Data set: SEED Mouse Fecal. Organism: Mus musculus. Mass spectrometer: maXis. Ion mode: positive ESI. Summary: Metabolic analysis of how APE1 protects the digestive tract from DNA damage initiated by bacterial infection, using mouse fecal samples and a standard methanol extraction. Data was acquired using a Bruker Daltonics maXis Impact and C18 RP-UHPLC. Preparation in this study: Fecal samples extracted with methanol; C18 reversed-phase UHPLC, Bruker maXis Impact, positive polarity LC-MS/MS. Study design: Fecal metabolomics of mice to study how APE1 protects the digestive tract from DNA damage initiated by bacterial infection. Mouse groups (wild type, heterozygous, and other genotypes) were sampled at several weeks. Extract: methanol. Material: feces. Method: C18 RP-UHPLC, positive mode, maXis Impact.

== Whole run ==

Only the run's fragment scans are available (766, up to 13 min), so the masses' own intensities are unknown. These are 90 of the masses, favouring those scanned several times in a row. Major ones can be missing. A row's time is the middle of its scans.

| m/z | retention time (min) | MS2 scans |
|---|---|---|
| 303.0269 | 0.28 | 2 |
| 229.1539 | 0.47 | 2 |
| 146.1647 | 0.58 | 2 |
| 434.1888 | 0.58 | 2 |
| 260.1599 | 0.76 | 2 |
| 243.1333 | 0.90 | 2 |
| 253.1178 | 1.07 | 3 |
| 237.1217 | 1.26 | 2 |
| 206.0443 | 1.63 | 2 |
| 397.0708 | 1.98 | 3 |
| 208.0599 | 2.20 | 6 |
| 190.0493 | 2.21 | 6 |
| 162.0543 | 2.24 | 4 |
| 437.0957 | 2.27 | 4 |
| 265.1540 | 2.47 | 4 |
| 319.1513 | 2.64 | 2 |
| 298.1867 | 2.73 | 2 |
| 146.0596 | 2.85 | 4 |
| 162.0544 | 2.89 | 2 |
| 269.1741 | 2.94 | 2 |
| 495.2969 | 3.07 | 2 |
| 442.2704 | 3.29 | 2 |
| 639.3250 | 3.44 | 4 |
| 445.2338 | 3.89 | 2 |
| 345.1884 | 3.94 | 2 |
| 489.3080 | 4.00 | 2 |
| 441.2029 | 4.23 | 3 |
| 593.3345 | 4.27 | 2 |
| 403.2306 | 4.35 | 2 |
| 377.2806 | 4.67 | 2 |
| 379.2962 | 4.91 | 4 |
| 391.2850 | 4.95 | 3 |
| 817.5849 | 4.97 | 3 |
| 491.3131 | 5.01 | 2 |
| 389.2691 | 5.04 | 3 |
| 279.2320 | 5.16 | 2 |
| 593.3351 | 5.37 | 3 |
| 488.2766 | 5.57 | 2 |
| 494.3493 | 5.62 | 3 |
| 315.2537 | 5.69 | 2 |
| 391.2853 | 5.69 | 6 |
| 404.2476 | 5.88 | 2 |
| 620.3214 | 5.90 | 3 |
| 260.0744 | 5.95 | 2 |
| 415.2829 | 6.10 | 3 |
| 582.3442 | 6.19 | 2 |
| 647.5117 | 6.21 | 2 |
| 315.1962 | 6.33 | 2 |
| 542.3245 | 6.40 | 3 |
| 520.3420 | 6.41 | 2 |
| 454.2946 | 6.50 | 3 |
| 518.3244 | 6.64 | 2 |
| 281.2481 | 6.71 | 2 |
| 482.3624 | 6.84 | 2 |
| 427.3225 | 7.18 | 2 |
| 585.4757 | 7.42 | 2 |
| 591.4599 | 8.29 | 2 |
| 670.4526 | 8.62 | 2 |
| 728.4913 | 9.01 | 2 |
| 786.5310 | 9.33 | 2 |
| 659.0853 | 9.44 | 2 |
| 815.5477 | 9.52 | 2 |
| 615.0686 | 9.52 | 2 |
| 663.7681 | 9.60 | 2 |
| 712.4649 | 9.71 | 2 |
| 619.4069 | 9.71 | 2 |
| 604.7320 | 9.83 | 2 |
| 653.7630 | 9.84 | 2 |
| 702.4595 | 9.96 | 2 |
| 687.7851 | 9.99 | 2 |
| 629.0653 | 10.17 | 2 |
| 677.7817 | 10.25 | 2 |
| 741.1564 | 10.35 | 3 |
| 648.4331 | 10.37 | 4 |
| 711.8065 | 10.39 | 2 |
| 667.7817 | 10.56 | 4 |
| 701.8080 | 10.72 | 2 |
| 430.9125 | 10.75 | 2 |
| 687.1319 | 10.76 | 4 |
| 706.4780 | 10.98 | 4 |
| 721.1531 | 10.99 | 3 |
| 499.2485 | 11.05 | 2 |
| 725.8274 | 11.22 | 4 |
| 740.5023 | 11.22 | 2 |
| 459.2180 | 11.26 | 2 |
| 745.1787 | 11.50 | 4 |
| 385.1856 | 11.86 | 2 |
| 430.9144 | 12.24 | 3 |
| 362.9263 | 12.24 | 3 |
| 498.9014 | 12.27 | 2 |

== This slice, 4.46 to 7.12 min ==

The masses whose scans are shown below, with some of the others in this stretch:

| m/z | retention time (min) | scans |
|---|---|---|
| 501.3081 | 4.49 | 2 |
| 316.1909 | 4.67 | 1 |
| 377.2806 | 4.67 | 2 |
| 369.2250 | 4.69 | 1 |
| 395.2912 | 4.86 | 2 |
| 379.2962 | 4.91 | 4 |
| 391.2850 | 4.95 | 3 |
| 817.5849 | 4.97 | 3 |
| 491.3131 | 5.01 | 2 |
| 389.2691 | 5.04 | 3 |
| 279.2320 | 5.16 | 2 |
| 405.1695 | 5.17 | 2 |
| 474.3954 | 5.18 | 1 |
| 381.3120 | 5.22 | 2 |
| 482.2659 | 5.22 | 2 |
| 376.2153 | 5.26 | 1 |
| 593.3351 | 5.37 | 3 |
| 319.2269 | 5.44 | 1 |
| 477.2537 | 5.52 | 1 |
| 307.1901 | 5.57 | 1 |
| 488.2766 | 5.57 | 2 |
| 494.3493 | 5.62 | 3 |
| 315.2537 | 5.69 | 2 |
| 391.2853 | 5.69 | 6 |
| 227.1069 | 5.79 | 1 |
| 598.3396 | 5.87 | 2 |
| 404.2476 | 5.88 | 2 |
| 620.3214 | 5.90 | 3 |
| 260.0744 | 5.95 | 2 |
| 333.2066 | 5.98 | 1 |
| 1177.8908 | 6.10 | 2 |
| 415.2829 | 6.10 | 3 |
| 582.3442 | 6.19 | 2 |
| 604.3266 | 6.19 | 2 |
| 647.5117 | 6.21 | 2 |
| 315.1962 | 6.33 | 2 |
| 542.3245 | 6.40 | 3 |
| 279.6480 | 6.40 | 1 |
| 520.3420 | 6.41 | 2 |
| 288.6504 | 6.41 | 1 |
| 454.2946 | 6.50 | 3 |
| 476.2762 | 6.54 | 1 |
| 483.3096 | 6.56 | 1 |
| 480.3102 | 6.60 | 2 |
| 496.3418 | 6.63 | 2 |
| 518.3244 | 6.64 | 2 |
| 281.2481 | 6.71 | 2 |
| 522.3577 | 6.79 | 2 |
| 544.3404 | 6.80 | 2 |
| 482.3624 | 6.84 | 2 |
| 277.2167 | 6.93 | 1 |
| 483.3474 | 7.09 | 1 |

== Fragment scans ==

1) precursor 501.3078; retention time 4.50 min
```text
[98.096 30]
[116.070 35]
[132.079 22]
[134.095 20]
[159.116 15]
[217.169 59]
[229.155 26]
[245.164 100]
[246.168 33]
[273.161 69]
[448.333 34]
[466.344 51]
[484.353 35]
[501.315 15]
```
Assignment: Low-mass fragments fit 159.116 C12H15+, 116.070 C5H10NO2+, 98.096 C6H12N+. Formula: undetermined. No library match.

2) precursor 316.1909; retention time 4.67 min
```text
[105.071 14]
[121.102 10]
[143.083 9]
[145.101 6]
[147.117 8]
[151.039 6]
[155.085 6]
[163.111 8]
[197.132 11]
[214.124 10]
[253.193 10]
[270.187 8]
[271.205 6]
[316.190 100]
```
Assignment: Tentative composition C19H26NO3+.
Assigned peaks:
  316.190 C19H26NO3+ precursor
  270.187 C18H24NO+
  197.132 C15H17+
  163.111 C11H15O+
  155.085 C12H11+
  151.039 C8H7O3+
  147.117 C11H15+
  145.101 C11H13+
  121.102 C9H13+
  105.071 C8H9+

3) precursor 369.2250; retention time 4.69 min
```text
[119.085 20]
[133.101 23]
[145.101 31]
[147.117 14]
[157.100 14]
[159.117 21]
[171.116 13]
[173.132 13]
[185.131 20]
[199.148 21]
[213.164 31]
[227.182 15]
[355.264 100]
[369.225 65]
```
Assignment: Tentative composition C20H33O6+. This ion alone may not settle the call.
Assigned peaks:
  369.225 C20H33O6+ precursor
  199.148 C15H19+
  185.131 C14H17+
  173.132 C13H17+
  171.116 C13H15+
  159.117 C12H15+
  157.100 C12H13+
  147.117 C11H15+
  145.101 C11H13+
  133.101 C10H13+
  119.085 C9H11+

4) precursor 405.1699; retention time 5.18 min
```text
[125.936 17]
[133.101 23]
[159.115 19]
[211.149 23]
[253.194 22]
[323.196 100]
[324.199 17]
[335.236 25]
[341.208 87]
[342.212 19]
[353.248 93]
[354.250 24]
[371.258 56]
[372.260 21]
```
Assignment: Low-mass fragments fit 133.101 C10H13+. Formula: undetermined. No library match.

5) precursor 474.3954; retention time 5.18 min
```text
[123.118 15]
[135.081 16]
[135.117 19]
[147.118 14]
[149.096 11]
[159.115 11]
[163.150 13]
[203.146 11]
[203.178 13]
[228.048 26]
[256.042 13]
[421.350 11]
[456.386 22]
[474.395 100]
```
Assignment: Ion formula C30H52NO3+; adduct and structure open.
Assigned peaks:
  474.395 C30H52NO3+ precursor
  456.386 C30H50NO2+
  203.178 C15H23+
  149.096 C10H13O+
  147.118 C11H15+
  135.117 C10H15+
  135.081 C9H11O+
  123.118 C9H15+

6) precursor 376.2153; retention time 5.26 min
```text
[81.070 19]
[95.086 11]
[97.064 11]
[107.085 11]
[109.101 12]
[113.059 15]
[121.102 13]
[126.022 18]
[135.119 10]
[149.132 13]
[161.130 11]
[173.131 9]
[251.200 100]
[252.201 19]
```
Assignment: Tentative composition C18H34NO5S+.
Assigned peaks:
  251.200 C16H27O2+
  173.131 C13H17+
  149.132 C11H17+
  126.022 C2H8NO3S+
  121.102 C9H13+
  113.059 C6H9O2+
  109.101 C8H13+
  107.085 C8H11+
  97.064 C6H9O+
  95.086 C7H11+
  81.070 C6H9+

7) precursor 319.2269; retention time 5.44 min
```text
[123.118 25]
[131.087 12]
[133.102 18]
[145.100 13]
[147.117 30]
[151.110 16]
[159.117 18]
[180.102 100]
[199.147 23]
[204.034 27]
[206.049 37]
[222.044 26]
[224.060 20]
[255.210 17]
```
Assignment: Ion formula C20H31O3+; adduct and structure open. A better scan would help confirm this. Much of the strong signal is not assigned to this ion.

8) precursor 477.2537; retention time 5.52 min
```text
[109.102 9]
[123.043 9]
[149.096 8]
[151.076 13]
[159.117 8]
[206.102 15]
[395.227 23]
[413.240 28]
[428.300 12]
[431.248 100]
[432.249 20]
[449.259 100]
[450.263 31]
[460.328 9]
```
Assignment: Mass differences fit CO to 449.259, CH2O2 to 431.248. Low-mass fragments fit 159.117 C12H15+, 109.102 C8H13+. Formula: undetermined. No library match.

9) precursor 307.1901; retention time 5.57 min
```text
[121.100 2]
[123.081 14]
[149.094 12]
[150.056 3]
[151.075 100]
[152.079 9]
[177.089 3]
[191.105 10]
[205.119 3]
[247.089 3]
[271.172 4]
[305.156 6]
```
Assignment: Ion C18H27O4+, likely [M+H]+ of C18H26O4; structure open. A better scan would help confirm this.
Assigned peaks:
  151.075 C9H11O2+
  123.081 C8H11O+
Structure candidates for C18H26O4 [M+H]+, most likely first:
  5'-Carboxy-gamma-chromanol, Cc1c(O)cc2c(c1C)OC(C)(CCCC(C)C(=O)O)CC2 (43%)
  none of these (57%)

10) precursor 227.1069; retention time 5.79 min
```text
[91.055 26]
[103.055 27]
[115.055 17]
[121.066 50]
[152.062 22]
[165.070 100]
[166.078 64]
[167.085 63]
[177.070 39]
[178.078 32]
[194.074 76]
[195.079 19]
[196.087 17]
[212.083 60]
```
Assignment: Tentatively Pinosylvin methyl ether, COc1cc(O)cc(C=Cc2ccccc2)c1 (C15H14O2, [M+H]+). Class: Stilbenes.
Assigned peaks:
  212.083 C14H12O2+•
  196.087 C14H12O+•
  194.074 C14H10O+•
  178.078 C14H10+•
  177.070 C14H9+
  167.085 C13H11+
  166.078 C13H10+•
  165.070 C13H9+
  152.062 C12H8+•
  115.055 C9H7+
  103.055 C8H7+
  91.055 C7H7+
Structure candidates for C15H14O2 [M+H]+, most likely first:
  Pinosylvin methyl ether, COc1cc(O)cc(C=Cc2ccccc2)c1 (62%)
  5-methoxy-2-[(E)-2-phenylethenyl]phenol, COc1ccc(C=Cc2ccccc2)c(O)c1 (6%)
  none of these (32%)

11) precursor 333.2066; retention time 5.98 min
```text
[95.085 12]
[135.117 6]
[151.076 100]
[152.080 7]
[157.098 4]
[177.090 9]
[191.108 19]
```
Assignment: Tentatively 7'-carboxy-gamma-tocotrienol, CC(=CCCC1(C)CCc2cc(O)c(C)c(C)c2O1)CCC(=O)O or a related isomer (C20H28O4, [M+H]+).
Assigned peaks:
  191.108 C12H15O2+
  177.090 C11H13O2+
  151.076 C9H11O2+
  135.117 C10H15+
  95.085 C7H11+
Structure candidates for C20H28O4 [M+H]+, most likely first:
  7'-carboxy-gamma-tocotrienol, CC(=CCCC1(C)CCc2cc(O)c(C)c(C)c2O1)CCC(=O)O (29%)
  CC(C)=CCc1c(O)c(C)c(C)c2c1CCC(C)(CCC(=O)O)O2 (14%)
  CCOC(=O)C(C)=CCCC1(C)CCc2cc(O)c(C)c(C)c2O1 (8%)
  none of these (49%)

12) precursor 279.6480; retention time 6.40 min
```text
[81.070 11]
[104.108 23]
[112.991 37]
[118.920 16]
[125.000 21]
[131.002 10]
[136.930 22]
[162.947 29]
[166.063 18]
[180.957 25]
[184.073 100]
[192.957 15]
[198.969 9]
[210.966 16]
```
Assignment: Formula: undetermined. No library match.

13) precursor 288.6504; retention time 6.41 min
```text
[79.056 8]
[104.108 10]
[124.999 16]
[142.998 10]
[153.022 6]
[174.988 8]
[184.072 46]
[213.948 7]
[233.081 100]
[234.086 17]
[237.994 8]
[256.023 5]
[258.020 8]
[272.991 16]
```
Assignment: Formula: undetermined. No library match.

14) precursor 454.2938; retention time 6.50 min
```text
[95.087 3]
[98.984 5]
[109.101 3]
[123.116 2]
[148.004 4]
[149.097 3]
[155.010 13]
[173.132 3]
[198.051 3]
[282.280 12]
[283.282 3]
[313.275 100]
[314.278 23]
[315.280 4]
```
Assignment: Lipid: LPE 16:0 (C21H44NO7P, [M+H]+).
Assigned peaks:
  313.275 C19H37O3+
  282.280 C18H36NO+
  155.010 C3H8O5P+
  98.984 H4O4P+

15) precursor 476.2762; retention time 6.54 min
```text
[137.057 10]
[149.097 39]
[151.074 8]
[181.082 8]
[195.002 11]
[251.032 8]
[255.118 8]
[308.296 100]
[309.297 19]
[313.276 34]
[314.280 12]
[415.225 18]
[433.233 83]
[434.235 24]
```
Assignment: Comes out with scan 14, and together they fit one molecule, C21H44NO7P, as [M+H]+ there and [M+Na]+ here. Probably LPE 16:0, C21H44NO7P, as [M+Na]+.
Assigned peaks:
  433.233 C19H39NaO7P+
  308.296 C20H38NO+
  195.002 C3H9NaO6P+
  181.082 C8H14NaO3+
  151.074 C9H11O2+
  137.057 C6H10NaO2+

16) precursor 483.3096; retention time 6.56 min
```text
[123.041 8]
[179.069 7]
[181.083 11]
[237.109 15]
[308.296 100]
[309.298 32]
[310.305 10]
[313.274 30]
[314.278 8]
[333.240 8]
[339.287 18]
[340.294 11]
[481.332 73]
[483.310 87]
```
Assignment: Ion formula C28H44NaO5+; adduct and structure open. This ion alone may not settle the call.

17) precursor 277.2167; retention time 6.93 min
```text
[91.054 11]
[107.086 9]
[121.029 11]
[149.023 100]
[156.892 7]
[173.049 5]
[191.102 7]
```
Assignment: Ion formula C18H29O2+; adduct and structure open. A better scan would help confirm this. Much of the strong signal is not assigned to this ion.

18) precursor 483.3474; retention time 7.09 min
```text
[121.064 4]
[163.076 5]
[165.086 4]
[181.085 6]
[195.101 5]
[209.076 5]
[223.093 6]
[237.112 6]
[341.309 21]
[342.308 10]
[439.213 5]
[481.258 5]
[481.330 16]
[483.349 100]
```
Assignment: Formula: undetermined. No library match.

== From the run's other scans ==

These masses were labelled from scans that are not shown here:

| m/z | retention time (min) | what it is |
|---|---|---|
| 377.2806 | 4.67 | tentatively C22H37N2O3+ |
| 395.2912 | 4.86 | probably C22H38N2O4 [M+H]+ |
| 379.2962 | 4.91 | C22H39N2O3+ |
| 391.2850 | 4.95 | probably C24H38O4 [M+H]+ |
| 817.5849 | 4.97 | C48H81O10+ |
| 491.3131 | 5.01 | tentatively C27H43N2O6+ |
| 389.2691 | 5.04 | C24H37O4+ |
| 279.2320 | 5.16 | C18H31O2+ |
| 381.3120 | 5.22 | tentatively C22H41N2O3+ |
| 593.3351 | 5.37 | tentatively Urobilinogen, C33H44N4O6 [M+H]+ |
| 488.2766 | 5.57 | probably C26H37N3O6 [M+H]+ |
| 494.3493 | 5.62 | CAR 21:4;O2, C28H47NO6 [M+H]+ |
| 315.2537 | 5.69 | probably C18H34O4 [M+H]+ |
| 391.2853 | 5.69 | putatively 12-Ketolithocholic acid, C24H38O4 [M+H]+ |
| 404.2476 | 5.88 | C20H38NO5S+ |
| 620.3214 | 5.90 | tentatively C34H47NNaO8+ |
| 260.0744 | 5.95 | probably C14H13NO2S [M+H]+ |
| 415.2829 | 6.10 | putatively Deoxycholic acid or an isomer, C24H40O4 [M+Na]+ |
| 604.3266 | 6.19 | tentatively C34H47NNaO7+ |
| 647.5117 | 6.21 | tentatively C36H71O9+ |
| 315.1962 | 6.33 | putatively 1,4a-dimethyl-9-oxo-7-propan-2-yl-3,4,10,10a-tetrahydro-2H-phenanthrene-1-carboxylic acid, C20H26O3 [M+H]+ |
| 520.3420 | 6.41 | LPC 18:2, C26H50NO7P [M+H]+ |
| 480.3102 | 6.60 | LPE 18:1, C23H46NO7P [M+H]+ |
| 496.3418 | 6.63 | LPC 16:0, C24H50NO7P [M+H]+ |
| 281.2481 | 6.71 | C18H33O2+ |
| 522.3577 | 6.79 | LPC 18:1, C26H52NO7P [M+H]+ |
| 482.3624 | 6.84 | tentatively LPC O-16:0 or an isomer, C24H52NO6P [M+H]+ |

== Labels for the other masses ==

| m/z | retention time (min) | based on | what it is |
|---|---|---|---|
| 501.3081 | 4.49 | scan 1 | unassigned |
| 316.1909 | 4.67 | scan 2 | tentatively C19H26NO3+ |
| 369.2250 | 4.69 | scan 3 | tentatively C20H33O6+ |
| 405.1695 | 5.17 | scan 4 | unassigned |
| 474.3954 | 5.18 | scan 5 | C30H52NO3+ |
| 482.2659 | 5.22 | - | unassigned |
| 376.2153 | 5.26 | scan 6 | tentatively C18H34NO5S+ |
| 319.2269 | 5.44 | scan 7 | probably C20H31O3+ (the spectrum may be mixed) |
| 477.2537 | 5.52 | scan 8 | unassigned |
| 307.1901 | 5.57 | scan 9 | probably C18H26O4 [M+H]+ |
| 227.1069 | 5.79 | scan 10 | tentatively Pinosylvin methyl ether, C15H14O2 [M+H]+ |
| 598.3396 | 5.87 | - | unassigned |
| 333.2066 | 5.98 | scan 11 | tentatively 7'-carboxy-gamma-tocotrienol or an isomer, C20H28O4 [M+H]+ |
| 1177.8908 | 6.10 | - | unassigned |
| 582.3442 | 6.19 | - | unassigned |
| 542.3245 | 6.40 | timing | probably [M+Na]+ of the molecule that gives 520.3420 (LPC 18:2) |
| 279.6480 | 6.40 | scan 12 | unassigned |
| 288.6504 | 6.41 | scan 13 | unassigned |
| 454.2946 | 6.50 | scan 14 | LPE 16:0, C21H44NO7P [M+H]+ |
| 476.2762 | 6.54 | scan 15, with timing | probably [M+Na]+ of the molecule that gives 454.2946 (LPE 16:0) |
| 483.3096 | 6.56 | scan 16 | probably C28H44NaO5+ |
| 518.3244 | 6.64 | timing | probably [M+Na]+ of the molecule that gives 496.3418 (LPC 16:0) |
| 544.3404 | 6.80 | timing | probably [M+Na]+ of the molecule that gives 522.3577 (LPC 18:1) |
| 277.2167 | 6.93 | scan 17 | probably C18H29O2+ (the spectrum may be mixed) |
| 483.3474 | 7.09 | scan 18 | unassigned |

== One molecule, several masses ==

- At 6.41 min, 2 masses probably come from one molecule, LPC 18:2 (C26H50NO7P): 520.3420 [M+H]+ and 542.3245 [M+Na]+.
- At 6.50 min, 2 masses probably come from one molecule, LPE 16:0 (C21H44NO7P): 454.2946 [M+H]+ and 476.2762 [M+Na]+.
- At 6.63 min, 2 masses probably come from one molecule, LPC 16:0 (C24H50NO7P): 496.3418 [M+H]+ and 518.3244 [M+Na]+.
- At 6.79 min, 2 masses probably come from one molecule, LPC 18:1 (C26H52NO7P): 522.3577 [M+H]+ and 544.3404 [M+Na]+.